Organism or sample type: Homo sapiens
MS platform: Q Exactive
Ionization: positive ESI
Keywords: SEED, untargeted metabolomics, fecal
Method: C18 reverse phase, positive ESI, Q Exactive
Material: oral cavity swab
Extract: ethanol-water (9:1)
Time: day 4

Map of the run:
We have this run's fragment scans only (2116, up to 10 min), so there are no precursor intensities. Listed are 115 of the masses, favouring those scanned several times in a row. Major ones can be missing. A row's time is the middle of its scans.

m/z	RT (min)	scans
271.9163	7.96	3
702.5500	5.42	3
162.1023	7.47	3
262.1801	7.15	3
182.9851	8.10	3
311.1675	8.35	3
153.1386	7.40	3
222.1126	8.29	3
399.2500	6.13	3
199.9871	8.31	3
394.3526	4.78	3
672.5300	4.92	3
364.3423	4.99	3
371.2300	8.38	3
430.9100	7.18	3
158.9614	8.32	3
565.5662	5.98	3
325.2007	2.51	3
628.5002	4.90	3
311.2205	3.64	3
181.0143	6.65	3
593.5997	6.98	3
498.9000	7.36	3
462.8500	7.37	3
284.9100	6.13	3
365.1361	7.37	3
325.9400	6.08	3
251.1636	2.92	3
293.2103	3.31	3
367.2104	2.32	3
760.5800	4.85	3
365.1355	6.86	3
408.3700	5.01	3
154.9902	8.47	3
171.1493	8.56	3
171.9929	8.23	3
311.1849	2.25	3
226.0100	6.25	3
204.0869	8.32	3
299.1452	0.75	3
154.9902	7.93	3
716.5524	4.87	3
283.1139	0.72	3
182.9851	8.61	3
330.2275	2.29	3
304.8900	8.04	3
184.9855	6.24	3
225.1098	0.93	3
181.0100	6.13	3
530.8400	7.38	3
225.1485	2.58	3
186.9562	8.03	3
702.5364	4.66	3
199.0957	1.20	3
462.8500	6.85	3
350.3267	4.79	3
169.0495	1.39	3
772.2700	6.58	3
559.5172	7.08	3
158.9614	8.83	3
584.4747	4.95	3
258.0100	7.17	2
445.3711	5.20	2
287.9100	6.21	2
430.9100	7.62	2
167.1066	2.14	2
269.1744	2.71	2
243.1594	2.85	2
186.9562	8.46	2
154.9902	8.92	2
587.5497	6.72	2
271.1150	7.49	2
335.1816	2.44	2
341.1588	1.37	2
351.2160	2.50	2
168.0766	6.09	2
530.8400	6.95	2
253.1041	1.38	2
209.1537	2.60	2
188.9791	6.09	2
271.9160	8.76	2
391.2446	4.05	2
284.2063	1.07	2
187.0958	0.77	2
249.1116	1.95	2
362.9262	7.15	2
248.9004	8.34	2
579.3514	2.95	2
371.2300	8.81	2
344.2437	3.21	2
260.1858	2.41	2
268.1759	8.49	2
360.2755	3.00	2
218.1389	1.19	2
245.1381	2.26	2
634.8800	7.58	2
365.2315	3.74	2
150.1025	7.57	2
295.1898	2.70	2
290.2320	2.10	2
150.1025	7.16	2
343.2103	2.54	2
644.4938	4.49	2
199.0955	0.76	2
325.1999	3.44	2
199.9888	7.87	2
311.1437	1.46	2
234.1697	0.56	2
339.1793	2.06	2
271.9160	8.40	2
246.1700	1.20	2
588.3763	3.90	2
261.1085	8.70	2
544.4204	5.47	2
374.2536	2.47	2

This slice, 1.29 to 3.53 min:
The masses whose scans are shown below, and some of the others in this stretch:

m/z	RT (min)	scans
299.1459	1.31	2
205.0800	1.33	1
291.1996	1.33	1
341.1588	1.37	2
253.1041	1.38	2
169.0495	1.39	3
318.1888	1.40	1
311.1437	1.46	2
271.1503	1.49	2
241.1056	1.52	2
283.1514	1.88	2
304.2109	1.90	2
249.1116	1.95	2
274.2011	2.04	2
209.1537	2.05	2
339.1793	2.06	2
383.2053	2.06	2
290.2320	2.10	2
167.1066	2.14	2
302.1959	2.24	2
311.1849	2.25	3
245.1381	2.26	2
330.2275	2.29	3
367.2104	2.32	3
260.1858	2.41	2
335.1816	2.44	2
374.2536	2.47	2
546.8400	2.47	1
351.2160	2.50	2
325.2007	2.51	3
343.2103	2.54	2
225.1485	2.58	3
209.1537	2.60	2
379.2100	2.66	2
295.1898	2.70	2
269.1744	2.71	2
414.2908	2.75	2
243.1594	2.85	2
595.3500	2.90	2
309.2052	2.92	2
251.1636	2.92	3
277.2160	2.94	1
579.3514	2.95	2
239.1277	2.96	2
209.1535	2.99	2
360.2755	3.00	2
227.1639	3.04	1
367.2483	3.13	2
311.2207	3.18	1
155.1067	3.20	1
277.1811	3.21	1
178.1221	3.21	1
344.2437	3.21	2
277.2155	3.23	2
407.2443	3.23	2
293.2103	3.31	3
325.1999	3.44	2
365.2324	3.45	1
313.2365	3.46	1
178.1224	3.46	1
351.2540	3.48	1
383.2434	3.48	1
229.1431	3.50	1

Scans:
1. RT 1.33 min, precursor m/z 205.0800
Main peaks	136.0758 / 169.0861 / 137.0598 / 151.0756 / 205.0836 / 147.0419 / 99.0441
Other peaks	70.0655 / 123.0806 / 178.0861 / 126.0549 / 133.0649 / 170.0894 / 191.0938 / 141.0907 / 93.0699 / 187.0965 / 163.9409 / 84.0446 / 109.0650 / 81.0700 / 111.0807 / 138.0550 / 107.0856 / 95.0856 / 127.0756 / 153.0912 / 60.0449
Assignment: Low-mass fragments fit 93.0699 C7H9+. No confident formula. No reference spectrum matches.

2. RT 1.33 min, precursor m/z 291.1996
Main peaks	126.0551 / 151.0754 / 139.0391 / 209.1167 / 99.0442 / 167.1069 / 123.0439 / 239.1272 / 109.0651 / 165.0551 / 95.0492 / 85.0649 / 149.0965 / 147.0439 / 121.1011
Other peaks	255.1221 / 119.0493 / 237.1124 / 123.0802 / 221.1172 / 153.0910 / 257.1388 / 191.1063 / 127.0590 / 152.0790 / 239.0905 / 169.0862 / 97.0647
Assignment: No confident formula. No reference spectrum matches.

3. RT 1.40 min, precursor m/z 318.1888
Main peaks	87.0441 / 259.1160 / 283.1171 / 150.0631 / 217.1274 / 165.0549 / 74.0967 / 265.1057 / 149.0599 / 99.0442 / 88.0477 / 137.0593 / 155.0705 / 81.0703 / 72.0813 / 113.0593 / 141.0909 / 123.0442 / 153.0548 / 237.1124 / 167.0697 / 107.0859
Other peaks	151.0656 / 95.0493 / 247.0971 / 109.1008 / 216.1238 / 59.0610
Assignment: Ion formula C13H29NNaO6+; adduct and structure open. This ion alone may not settle the call.
Fragment ions: 72.0813 C4H10N+ | 74.0967 C4H12N+ | 81.0703 C6H9+ | 87.0441 C4H7O2+ | 95.0493 C6H7O+ | 99.0442 C5H7O2+ | 107.0859 C8H11+ | 109.1008 C8H13+ | 113.0593 C6H9O2+ | 123.0442 C7H7O2+ | 137.0593 C8H9O2+ | 141.0909 C8H13O2+ | 149.0599 C9H9O2+ | 153.0548 C8H9O3+ | 155.0705 C8H11O3+ | 167.0697 C9H11O3+ | 216.1238 C10H18NO4+ | 259.1160 C10H20NaO6+ (loss of C3H9N)

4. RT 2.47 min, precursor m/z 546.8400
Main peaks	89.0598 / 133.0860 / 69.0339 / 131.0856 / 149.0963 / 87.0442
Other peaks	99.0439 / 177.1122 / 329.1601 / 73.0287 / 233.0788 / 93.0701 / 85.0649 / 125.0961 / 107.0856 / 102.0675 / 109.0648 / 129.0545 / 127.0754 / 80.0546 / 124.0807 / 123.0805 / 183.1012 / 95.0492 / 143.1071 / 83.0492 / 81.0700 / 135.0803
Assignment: Low-mass fragments fit 143.1071 C8H15O2+, 131.0856 C10H11+, 107.0856 C8H11+, 93.0701 C7H9+, 89.0598 C4H9O2+, 87.0442 C4H7O2+, 81.0700 C6H9+, 73.0287 C3H5O2+, 69.0339 C4H5O+. No confident formula. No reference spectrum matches.

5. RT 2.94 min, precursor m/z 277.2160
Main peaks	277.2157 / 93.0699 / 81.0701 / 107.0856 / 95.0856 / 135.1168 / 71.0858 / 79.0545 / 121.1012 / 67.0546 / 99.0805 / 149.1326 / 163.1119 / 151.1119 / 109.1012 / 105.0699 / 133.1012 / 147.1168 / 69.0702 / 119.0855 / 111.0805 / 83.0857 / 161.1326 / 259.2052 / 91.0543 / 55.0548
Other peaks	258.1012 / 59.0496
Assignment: Ion formula C18H29O2+; adduct and structure open.
Fragment ions: 55.0548 C4H7+ | 59.0496 C3H7O+ | 67.0546 C5H7+ | 69.0702 C5H9+ | 71.0858 C5H11+ | 79.0545 C6H7+ | 81.0701 C6H9+ | 83.0857 C6H11+ | 91.0543 C7H7+ | 93.0699 C7H9+ | 95.0856 C7H11+ | 99.0805 C6H11O+ | 105.0699 C8H9+ | 107.0856 C8H11+ | 109.1012 C8H13+ | 111.0805 C7H11O+ | 119.0855 C9H11+ | 121.1012 C9H13+ | 133.1012 C10H13+ | 135.1168 C10H15+ | 147.1168 C11H15+ | 149.1326 C11H17+ | 151.1119 C10H15O+ | 161.1326 C12H17+ | 163.1119 C11H15O+ | 259.2052 C18H27O+ (loss of H2O) | 277.2157 precursor

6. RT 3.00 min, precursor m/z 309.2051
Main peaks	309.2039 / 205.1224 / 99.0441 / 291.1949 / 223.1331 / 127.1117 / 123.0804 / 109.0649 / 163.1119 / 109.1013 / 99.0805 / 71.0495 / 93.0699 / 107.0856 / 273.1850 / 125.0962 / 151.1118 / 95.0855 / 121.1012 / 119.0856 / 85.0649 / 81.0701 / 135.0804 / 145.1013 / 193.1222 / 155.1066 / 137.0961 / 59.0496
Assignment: Ion formula C18H29O4+; adduct and structure open.
Fragment ions: 59.0496 C3H7O+ | 71.0495 C4H7O+ | 81.0701 C6H9+ | 85.0649 C5H9O+ | 93.0699 C7H9+ | 95.0855 C7H11+ | 99.0441 C5H7O2+ | 99.0805 C6H11O+ | 107.0856 C8H11+ | 109.0649 C7H9O+ | 109.1013 C8H13+ | 119.0856 C9H11+ | 121.1012 C9H13+ | 125.0962 C8H13O+ | 127.1117 C8H15O+ | 135.0804 C9H11O+ | 137.0961 C9H13O+ | 145.1013 C11H13+ | 151.1118 C10H15O+ | 155.1066 C9H15O2+ | 163.1119 C11H15O+ | 193.1222 C12H17O2+ | 205.1224 C13H17O2+ | 223.1331 C13H19O3+ (loss of C5H10O) | 273.1850 C18H25O2+ (loss of 2 H2O) | 291.1949 C18H27O3+ (loss of H2O) | 309.2039 precursor

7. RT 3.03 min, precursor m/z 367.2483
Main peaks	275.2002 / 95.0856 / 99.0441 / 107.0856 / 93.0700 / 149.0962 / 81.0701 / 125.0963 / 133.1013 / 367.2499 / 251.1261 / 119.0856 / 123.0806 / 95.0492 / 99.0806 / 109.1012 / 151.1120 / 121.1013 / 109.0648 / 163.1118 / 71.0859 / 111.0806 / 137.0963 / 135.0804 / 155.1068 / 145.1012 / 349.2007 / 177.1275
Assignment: Ion formula C21H35O5+; adduct and structure open.
Fragment ions: 71.0859 C5H11+ | 81.0701 C6H9+ | 93.0700 C7H9+ | 95.0492 C6H7O+ | 95.0856 C7H11+ | 99.0441 C5H7O2+ | 99.0806 C6H11O+ | 107.0856 C8H11+ | 109.0648 C7H9O+ | 109.1012 C8H13+ | 111.0806 C7H11O+ | 119.0856 C9H11+ | 121.1013 C9H13+ | 125.0963 C8H13O+ | 133.1013 C10H13+ | 135.0804 C9H11O+ | 137.0963 C9H13O+ | 145.1012 C11H13+ | 149.0962 C10H13O+ | 151.1120 C10H15O+ | 155.1068 C9H15O2+ | 163.1118 C11H15O+ | 177.1275 C12H17O+ | 275.2002 C18H27O2+ (loss of C3H8O3) | 367.2499 precursor

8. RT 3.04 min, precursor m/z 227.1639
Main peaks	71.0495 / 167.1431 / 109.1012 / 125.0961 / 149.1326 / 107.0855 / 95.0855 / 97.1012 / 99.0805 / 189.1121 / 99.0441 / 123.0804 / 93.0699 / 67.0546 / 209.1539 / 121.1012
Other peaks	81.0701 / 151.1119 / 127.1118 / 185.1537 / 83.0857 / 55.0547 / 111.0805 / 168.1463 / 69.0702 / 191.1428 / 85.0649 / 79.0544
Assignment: Ion formula C13H23O3+; adduct and structure open.
Fragment ions: 55.0547 C4H7+ | 67.0546 C5H7+ | 69.0702 C5H9+ | 71.0495 C4H7O+ | 79.0544 C6H7+ | 81.0701 C6H9+ | 83.0857 C6H11+ | 85.0649 C5H9O+ | 93.0699 C7H9+ | 95.0855 C7H11+ | 97.1012 C7H13+ | 99.0441 C5H7O2+ | 99.0805 C6H11O+ | 107.0855 C8H11+ | 109.1012 C8H13+ | 111.0805 C7H11O+ | 121.1012 C9H13+ | 125.0961 C8H13O+ | 127.1118 C8H15O+ | 149.1326 C11H17+ (loss of C2H6O3) | 151.1119 C10H15O+ (loss of C3H8O2) | 167.1431 C11H19O+ (loss of C2H4O2) | 185.1537 C11H21O2+ (loss of C2H2O) | 191.1428 C13H19O+ (loss of 2 H2O) | 209.1539 C13H21O2+ (loss of H2O)

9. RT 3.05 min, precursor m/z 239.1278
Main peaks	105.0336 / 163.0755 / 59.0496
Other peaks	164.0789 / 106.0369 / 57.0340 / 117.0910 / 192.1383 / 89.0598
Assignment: Likely formula C13H18O4 ([M+H]+, ion C13H19O4+). Likely class: Benzene and substituted derivatives.
Candidates for C13H18O4 [M+H]+, with the chance of each: 1-(2-hydroxypropoxy)propan-2-yl benzoate, CC(O)COCC(C)OC(=O)c1ccccc1, p=10% | none of these, p=90%
Fragment ions: 57.0340 C3H5O+ | 59.0496 C3H7O+ | 105.0336 C7H5O+ | 163.0755 C10H11O2+ (loss of C3H8O2)

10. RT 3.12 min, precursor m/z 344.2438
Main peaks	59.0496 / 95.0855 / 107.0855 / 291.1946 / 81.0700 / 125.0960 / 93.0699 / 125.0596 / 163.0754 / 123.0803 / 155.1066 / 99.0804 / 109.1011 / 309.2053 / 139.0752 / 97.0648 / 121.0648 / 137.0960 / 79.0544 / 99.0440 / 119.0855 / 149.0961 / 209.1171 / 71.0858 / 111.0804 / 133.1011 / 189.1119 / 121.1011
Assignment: Likely formula C18H30O5 ([M+NH4]+, ion C18H34NO5+).
Fragment ions: 59.0496 C3H7O+ | 71.0858 C5H11+ | 79.0544 C6H7+ | 81.0700 C6H9+ | 93.0699 C7H9+ | 95.0855 C7H11+ | 97.0648 C6H9O+ | 99.0440 C5H7O2+ | 99.0804 C6H11O+ | 107.0855 C8H11+ | 109.1011 C8H13+ | 111.0804 C7H11O+ | 119.0855 C9H11+ | 121.0648 C8H9O+ | 121.1011 C9H13+ | 125.0596 C7H9O2+ | 125.0960 C8H13O+ | 133.1011 C10H13+ | 137.0960 C9H13O+ | 139.0752 C8H11O2+ | 149.0961 C10H13O+ | 155.1066 C9H15O2+ | 163.0754 C10H11O2+ | 189.1119 C9H17O4+ | 291.1946 C18H27O3+ (loss of 2 H2O + NH3) | 309.2053 C18H29O4+ (loss of H2O + NH3)

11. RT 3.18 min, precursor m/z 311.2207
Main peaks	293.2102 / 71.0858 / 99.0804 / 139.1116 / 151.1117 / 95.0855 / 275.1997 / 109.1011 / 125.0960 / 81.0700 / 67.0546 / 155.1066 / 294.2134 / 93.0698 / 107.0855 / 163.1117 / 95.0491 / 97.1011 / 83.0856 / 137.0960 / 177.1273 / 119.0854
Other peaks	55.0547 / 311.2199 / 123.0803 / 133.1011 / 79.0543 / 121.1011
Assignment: Ion formula C18H31O4+; adduct and structure open.
Fragment ions: 55.0547 C4H7+ | 67.0546 C5H7+ | 71.0858 C5H11+ | 79.0543 C6H7+ | 81.0700 C6H9+ | 83.0856 C6H11+ | 93.0698 C7H9+ | 95.0491 C6H7O+ | 95.0855 C7H11+ | 97.1011 C7H13+ | 99.0804 C6H11O+ | 107.0855 C8H11+ | 109.1011 C8H13+ | 119.0854 C9H11+ | 121.1011 C9H13+ | 125.0960 C8H13O+ | 133.1011 C10H13+ | 137.0960 C9H13O+ | 139.1116 C9H15O+ | 151.1117 C10H15O+ | 155.1066 C9H15O2+ | 163.1117 C11H15O+ | 177.1273 C12H17O+ | 275.1997 C18H27O2+ (loss of 2 H2O) | 293.2102 C18H29O3+ (loss of H2O) | 311.2199 precursor

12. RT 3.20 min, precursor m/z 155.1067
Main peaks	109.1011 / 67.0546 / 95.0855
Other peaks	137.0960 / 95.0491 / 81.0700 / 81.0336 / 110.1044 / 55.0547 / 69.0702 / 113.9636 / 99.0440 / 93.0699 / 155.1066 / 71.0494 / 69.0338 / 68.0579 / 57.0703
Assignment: Ion formula C9H15O2+; adduct and structure open.
Fragment ions: 55.0547 C4H7+ | 67.0546 C5H7+ (loss of C4H8O2) | 69.0338 C4H5O+ (loss of C5H10O) | 69.0702 C5H9+ (loss of C4H6O2) | 71.0494 C4H7O+ (loss of C5H8O) | 81.0336 C5H5O+ (loss of C4H10O) | 81.0700 C6H9+ (loss of C3H6O2) | 93.0699 C7H9+ (loss of C2H6O2) | 95.0491 C6H7O+ (loss of C3H8O) | 95.0855 C7H11+ (loss of C2H4O2) | 99.0440 C5H7O2+ (loss of C4H8) | 109.1011 C8H13+ (loss of CH2O2) | 137.0960 C9H13O+ (loss of H2O) | 155.1066 precursor

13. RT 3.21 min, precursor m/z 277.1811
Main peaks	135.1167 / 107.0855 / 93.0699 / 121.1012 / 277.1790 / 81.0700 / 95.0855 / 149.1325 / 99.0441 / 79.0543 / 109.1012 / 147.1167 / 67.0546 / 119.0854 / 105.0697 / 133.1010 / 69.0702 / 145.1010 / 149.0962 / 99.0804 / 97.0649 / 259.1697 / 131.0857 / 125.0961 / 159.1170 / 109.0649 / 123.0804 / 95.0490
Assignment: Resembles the [M+H-H2O]+ spectrum of FA 18:3;O2 (m/z 293.2111); the precursor differs by -CH4. Ion formula C17H25O3+. The link is tentative.
Fragment ions: 67.0546 C5H7+ | 69.0702 C5H9+ | 79.0543 C6H7+ | 81.0700 C6H9+ | 93.0699 C7H9+ | 95.0490 C6H7O+ | 95.0855 C7H11+ | 97.0649 C6H9O+ | 105.0697 C8H9+ | 107.0855 C8H11+ | 109.0649 C7H9O+ | 109.1012 C8H13+ | 119.0854 C9H11+ | 121.1012 C9H13+ | 125.0961 C8H13O+ | 131.0857 C10H11+ | 133.1010 C10H13+ | 135.1167 C10H15+ | 145.1010 C11H13+ | 147.1167 C11H15+ | 149.0962 C10H13O+ | 159.1170 C12H15+ | 259.1697 C17H23O2+ (loss of H2O) | 277.1790 precursor

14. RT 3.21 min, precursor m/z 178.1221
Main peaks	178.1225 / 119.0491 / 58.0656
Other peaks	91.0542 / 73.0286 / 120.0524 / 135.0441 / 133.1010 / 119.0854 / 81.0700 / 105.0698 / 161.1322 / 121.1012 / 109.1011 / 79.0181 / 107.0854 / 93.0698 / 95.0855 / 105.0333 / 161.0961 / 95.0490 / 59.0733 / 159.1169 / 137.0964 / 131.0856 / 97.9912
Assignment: Ion formula C11H16NO+; adduct and structure open.
Candidates for C11H16NO [M]+, with the chance of each: (2-formylphenyl)methyl-trimethylazanium, C[N+](C)(C)Cc1ccccc1C=O, p=16% | trimethyl(phenacyl)azanium, C[N+](C)(C)CC(=O)c1ccccc1, p=9% | (3-formylphenyl)methyl-trimethylazanium, C[N+](C)(C)Cc1cccc(C=O)c1, p=6% | none of these, p=69%
Fragment ions: 58.0656 C3H8N+ | 79.0181 C5H3O+ (loss of C6H13N) | 81.0700 C6H9+ (loss of C5H7NO) | 91.0542 C7H7+ (loss of C4H9NO) | 93.0698 C7H9+ (loss of C4H7NO) | 95.0855 C7H11+ (loss of C4H5NO) | 105.0333 C7H5O+ (loss of C4H11N) | 105.0698 C8H9+ (loss of C3H7NO) | 107.0854 C8H11+ (loss of C3H5NO) | 109.1011 C8H13+ (loss of C3H3NO) | 119.0491 C8H7O+ (loss of C3H9N) | 119.0854 C9H11+ (loss of C2H5NO) | 121.1012 C9H13+ (loss of C2H3NO) | 133.1010 C10H13+ (loss of CH3NO) | 161.0961 C11H13O+ (loss of NH3) | 178.1225 precursor

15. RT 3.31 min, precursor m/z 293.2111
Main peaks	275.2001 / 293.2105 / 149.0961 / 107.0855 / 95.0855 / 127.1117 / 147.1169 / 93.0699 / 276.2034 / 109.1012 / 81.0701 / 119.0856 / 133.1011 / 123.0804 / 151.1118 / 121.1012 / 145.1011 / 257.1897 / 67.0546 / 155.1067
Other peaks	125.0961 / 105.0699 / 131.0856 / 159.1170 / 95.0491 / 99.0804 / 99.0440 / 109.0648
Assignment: Ion formula C18H29O3+; adduct and structure open. Likely class: Fatty Acyls.
Fragment ions: 67.0546 C5H7+ | 81.0701 C6H9+ | 93.0699 C7H9+ | 95.0491 C6H7O+ | 95.0855 C7H11+ | 99.0440 C5H7O2+ | 99.0804 C6H11O+ | 105.0699 C8H9+ | 107.0855 C8H11+ | 109.0648 C7H9O+ | 109.1012 C8H13+ | 119.0856 C9H11+ | 121.1012 C9H13+ | 125.0961 C8H13O+ | 127.1117 C8H15O+ | 131.0856 C10H11+ | 133.1011 C10H13+ | 145.1011 C11H13+ | 147.1169 C11H15+ | 149.0961 C10H13O+ | 151.1118 C10H15O+ | 155.1067 C9H15O2+ | 159.1170 C12H15+ | 257.1897 C18H25O+ (loss of 2 H2O) | 275.2001 C18H27O2+ (loss of H2O) | 293.2105 precursor

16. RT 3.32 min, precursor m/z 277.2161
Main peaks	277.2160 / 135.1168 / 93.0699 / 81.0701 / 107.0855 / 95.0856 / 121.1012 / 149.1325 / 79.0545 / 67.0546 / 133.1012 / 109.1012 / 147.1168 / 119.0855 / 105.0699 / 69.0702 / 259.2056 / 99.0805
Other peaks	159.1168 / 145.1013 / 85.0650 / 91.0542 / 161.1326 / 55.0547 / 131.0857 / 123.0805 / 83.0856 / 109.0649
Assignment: Ion formula C18H29O2+; adduct and structure open.
Fragment ions: 55.0547 C4H7+ | 67.0546 C5H7+ | 69.0702 C5H9+ | 79.0545 C6H7+ | 81.0701 C6H9+ | 83.0856 C6H11+ | 85.0650 C5H9O+ | 91.0542 C7H7+ | 93.0699 C7H9+ | 95.0856 C7H11+ | 99.0805 C6H11O+ | 105.0699 C8H9+ | 107.0855 C8H11+ | 109.0649 C7H9O+ | 109.1012 C8H13+ | 119.0855 C9H11+ | 121.1012 C9H13+ | 131.0857 C10H11+ | 133.1012 C10H13+ | 135.1168 C10H15+ | 145.1013 C11H13+ | 147.1168 C11H15+ | 149.1325 C11H17+ | 159.1168 C12H15+ | 161.1326 C12H17+ | 259.2056 C18H27O+ (loss of H2O) | 277.2160 precursor

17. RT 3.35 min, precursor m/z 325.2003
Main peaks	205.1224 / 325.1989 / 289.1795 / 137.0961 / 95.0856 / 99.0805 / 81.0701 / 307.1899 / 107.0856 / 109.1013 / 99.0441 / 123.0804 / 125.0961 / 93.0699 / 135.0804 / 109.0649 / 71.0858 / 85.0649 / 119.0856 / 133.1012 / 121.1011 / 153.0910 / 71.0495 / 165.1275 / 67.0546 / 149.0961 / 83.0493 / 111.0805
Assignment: Ion formula C18H29O5+; adduct and structure open.
Fragment ions: 67.0546 C5H7+ | 71.0495 C4H7O+ | 71.0858 C5H11+ | 81.0701 C6H9+ | 83.0493 C5H7O+ | 85.0649 C5H9O+ | 93.0699 C7H9+ | 95.0856 C7H11+ | 99.0441 C5H7O2+ | 99.0805 C6H11O+ | 107.0856 C8H11+ | 109.0649 C7H9O+ | 109.1013 C8H13+ | 111.0805 C7H11O+ | 119.0856 C9H11+ | 121.1011 C9H13+ | 125.0961 C8H13O+ | 133.1012 C10H13+ | 135.0804 C9H11O+ | 137.0961 C9H13O+ | 149.0961 C10H13O+ | 153.0910 C9H13O2+ | 165.1275 C11H17O+ | 205.1224 C13H17O2+ | 289.1795 C18H25O3+ (loss of 2 H2O) | 307.1899 C18H27O4+ (loss of H2O) | 325.1989 precursor

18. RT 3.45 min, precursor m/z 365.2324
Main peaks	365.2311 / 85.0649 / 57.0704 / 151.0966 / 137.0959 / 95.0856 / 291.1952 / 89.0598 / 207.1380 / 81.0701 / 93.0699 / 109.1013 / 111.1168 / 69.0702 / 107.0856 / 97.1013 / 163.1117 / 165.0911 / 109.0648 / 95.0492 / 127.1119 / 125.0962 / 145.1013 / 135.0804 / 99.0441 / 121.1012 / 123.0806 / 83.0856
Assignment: Ion formula C21H33O5+; adduct and structure open.
Fragment ions: 57.0704 C4H9+ | 69.0702 C5H9+ | 81.0701 C6H9+ | 83.0856 C6H11+ | 85.0649 C5H9O+ | 93.0699 C7H9+ | 95.0492 C6H7O+ | 95.0856 C7H11+ | 97.1013 C7H13+ | 99.0441 C5H7O2+ | 107.0856 C8H11+ | 109.0648 C7H9O+ | 109.1013 C8H13+ | 111.1168 C8H15+ | 121.1012 C9H13+ | 125.0962 C8H13O+ | 127.1119 C8H15O+ | 135.0804 C9H11O+ | 137.0959 C9H13O+ | 145.1013 C11H13+ | 151.0966 C6H15O4+ | 163.1117 C11H15O+ | 165.0911 C10H13O2+ | 207.1380 C13H19O2+ | 291.1952 C18H27O3+ (loss of C3H6O2) | 365.2311 precursor

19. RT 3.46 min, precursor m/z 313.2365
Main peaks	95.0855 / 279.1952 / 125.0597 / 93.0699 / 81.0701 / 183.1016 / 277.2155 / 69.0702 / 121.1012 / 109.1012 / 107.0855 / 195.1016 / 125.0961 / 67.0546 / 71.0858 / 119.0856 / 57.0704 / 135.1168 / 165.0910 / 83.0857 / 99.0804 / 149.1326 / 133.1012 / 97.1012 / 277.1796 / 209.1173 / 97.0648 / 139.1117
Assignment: Ion formula C18H33O4+; adduct and structure open.
Fragment ions: 57.0704 C4H9+ | 67.0546 C5H7+ | 69.0702 C5H9+ | 71.0858 C5H11+ | 81.0701 C6H9+ | 83.0857 C6H11+ | 93.0699 C7H9+ | 95.0855 C7H11+ | 97.0648 C6H9O+ | 97.1012 C7H13+ | 99.0804 C6H11O+ | 107.0855 C8H11+ | 109.1012 C8H13+ | 119.0856 C9H11+ | 121.1012 C9H13+ | 125.0597 C7H9O2+ | 125.0961 C8H13O+ | 133.1012 C10H13+ | 135.1168 C10H15+ | 139.1117 C9H15O+ | 149.1326 C11H17+ | 165.0910 C10H13O2+ | 183.1016 C10H15O3+ | 277.2155 C18H29O2+ (loss of 2 H2O) | 279.1952 C17H27O3+

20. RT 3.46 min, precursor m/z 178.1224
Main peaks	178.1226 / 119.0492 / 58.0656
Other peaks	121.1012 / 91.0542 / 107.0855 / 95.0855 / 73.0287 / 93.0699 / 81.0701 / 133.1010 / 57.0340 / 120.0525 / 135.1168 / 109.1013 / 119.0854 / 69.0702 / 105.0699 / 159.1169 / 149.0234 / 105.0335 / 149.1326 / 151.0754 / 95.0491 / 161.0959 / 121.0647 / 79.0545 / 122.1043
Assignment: Ion formula C11H16NO+; adduct and structure open.
Candidates for C11H16NO [M]+, with the chance of each: trimethyl(phenacyl)azanium, C[N+](C)(C)CC(=O)c1ccccc1, p=40% | none of these, p=60%
Fragment ions: 57.0340 C3H5O+ | 58.0656 C3H8N+ | 69.0702 C5H9+ | 81.0701 C6H9+ (loss of C5H7NO) | 91.0542 C7H7+ (loss of C4H9NO) | 93.0699 C7H9+ (loss of C4H7NO) | 95.0491 C6H7O+ (loss of C5H9N) | 95.0855 C7H11+ (loss of C4H5NO) | 105.0335 C7H5O+ (loss of C4H11N) | 105.0699 C8H9+ (loss of C3H7NO) | 107.0855 C8H11+ (loss of C3H5NO) | 109.1013 C8H13+ (loss of C3H3NO) | 119.0492 C8H7O+ (loss of C3H9N) | 119.0854 C9H11+ (loss of C2H5NO) | 121.1012 C9H13+ (loss of C2H3NO) | 133.1010 C10H13+ (loss of CH3NO) | 135.1168 C10H15+ (loss of HNCO) | 178.1226 precursor

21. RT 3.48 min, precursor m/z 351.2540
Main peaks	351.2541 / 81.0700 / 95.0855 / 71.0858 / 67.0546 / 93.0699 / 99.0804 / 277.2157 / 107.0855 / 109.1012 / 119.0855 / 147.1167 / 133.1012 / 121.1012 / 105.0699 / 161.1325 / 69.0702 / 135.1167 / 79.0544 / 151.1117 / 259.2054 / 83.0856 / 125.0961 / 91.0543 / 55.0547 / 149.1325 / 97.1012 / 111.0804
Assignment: Ion formula C21H35O4+; adduct and structure open.
Fragment ions: 55.0547 C4H7+ | 67.0546 C5H7+ | 69.0702 C5H9+ | 71.0858 C5H11+ | 79.0544 C6H7+ | 81.0700 C6H9+ | 83.0856 C6H11+ | 91.0543 C7H7+ | 93.0699 C7H9+ | 95.0855 C7H11+ | 97.1012 C7H13+ | 99.0804 C6H11O+ | 105.0699 C8H9+ | 107.0855 C8H11+ | 109.1012 C8H13+ | 111.0804 C7H11O+ | 119.0855 C9H11+ | 121.1012 C9H13+ | 125.0961 C8H13O+ | 133.1012 C10H13+ | 135.1167 C10H15+ | 147.1167 C11H15+ | 149.1325 C11H17+ | 151.1117 C10H15O+ | 161.1325 C12H17+ | 259.2054 C18H27O+ (loss of C3H8O3) | 277.2157 C18H29O2+ (loss of C3H6O2) | 351.2541 precursor

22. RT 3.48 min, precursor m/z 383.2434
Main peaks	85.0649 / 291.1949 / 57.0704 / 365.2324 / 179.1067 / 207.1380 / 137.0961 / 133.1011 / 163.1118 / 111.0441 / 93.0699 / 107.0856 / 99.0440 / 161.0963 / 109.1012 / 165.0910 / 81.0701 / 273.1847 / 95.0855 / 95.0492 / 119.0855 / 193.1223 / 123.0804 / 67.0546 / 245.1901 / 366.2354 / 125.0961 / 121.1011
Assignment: Tentatively the lipid MG 18:4;O2 (C21H34O6, [M+H]+).
Fragment ions: 57.0704 C4H9+ | 67.0546 C5H7+ | 81.0701 C6H9+ | 85.0649 C5H9O+ | 93.0699 C7H9+ | 95.0492 C6H7O+ | 95.0855 C7H11+ | 99.0440 C5H7O2+ | 107.0856 C8H11+ | 109.1012 C8H13+ | 111.0441 C6H7O2+ | 119.0855 C9H11+ | 121.1011 C9H13+ | 125.0961 C8H13O+ | 133.1011 C10H13+ | 137.0961 C9H13O+ | 161.0963 C11H13O+ | 163.1118 C11H15O+ | 165.0910 C10H13O2+ | 179.1067 C11H15O2+ | 193.1223 C12H17O2+ | 207.1380 C13H19O2+ | 245.1901 C17H25O+ | 273.1847 C18H25O2+ | 291.1949 C18H27O3+ (loss of C3H8O3) | 365.2324 C21H33O5+ (loss of H2O)

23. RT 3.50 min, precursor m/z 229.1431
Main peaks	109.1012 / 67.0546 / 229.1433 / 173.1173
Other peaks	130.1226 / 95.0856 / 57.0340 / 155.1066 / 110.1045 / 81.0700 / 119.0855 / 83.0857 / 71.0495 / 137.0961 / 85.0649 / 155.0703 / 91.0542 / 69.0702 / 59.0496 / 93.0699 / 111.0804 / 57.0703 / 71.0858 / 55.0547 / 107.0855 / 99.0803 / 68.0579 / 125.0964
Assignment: Likely formula C12H20O4 ([M+H]+, ion C12H21O4+).
Fragment ions: 55.0547 C4H7+ | 57.0340 C3H5O+ | 57.0703 C4H9+ | 59.0496 C3H7O+ | 67.0546 C5H7+ | 69.0702 C5H9+ | 71.0495 C4H7O+ | 71.0858 C5H11+ | 81.0700 C6H9+ | 83.0857 C6H11+ | 85.0649 C5H9O+ | 91.0542 C7H7+ | 93.0699 C7H9+ | 95.0856 C7H11+ | 109.1012 C8H13+ | 111.0804 C7H11O+ | 119.0855 C9H11+ | 137.0961 C9H13O+ (loss of C3H8O3) | 155.0703 C8H11O3+ (loss of C4H10O) | 155.1066 C9H15O2+ (loss of C3H6O2) | 173.1173 C9H17O3+ (loss of C3H4O) | 229.1433 precursor

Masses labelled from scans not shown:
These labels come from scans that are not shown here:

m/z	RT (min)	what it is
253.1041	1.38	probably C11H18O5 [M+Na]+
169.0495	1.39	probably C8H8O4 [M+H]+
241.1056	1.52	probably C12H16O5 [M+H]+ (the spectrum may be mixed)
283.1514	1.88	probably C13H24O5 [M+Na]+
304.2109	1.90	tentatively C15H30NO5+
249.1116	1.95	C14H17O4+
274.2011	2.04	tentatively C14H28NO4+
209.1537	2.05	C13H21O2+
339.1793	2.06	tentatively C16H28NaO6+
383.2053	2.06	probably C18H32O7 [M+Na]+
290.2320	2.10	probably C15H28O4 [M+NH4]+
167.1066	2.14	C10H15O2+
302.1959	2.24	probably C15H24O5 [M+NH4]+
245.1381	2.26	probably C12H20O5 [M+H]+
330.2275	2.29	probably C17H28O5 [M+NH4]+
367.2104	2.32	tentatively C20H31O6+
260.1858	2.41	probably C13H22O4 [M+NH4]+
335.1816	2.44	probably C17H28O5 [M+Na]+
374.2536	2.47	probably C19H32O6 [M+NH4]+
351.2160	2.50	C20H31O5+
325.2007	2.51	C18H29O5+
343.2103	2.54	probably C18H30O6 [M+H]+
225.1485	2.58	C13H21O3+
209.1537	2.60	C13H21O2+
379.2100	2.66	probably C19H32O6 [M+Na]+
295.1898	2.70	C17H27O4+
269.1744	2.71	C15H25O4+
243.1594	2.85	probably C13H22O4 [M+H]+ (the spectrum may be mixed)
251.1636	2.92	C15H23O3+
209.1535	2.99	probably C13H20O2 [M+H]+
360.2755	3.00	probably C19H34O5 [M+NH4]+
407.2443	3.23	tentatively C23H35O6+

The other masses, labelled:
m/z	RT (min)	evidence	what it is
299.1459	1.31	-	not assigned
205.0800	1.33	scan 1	not assigned
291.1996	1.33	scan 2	not assigned
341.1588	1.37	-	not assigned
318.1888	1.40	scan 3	probably C13H29NNaO6+
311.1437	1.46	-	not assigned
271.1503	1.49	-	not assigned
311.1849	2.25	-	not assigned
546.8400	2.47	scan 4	not assigned
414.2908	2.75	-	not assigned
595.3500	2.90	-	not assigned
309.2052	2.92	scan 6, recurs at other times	C18H29O4+ (perhaps background, or a peak's tail)
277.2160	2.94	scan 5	C18H29O2+
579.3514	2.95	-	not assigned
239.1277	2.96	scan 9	probably C13H18O4 [M+H]+
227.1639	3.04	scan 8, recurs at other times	C13H23O3+ (perhaps background, or a peak's tail)
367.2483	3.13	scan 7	C21H35O5+
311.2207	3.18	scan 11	C18H31O4+
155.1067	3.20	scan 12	C9H15O2+
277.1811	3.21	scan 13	C17H25O3+
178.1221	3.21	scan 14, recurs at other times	C11H16NO+ (perhaps background, or a peak's tail)
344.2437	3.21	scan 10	probably C18H30O5 [M+NH4]+
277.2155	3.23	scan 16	C18H29O2+
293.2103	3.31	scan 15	C18H29O3+
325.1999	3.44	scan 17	C18H29O5+
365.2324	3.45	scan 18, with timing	probably [M+H-H2O]+ of the molecule that gives 383.2434 (tentatively MG 18:4;O2)
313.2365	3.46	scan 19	C18H33O4+
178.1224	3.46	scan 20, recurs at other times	C11H16NO+ (perhaps background, or a peak's tail)
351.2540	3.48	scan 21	C21H35O4+
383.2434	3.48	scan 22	tentatively MG 18:4;O2, C21H34O6 [M+H]+
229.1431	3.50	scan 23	probably C12H20O4 [M+H]+

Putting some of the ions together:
- At 3.48 min, 2 masses probably come from one molecule, tentatively MG 18:4;O2 (C21H34O6): 383.2434 [M+H]+ and 365.2324 [M+H-H2O]+.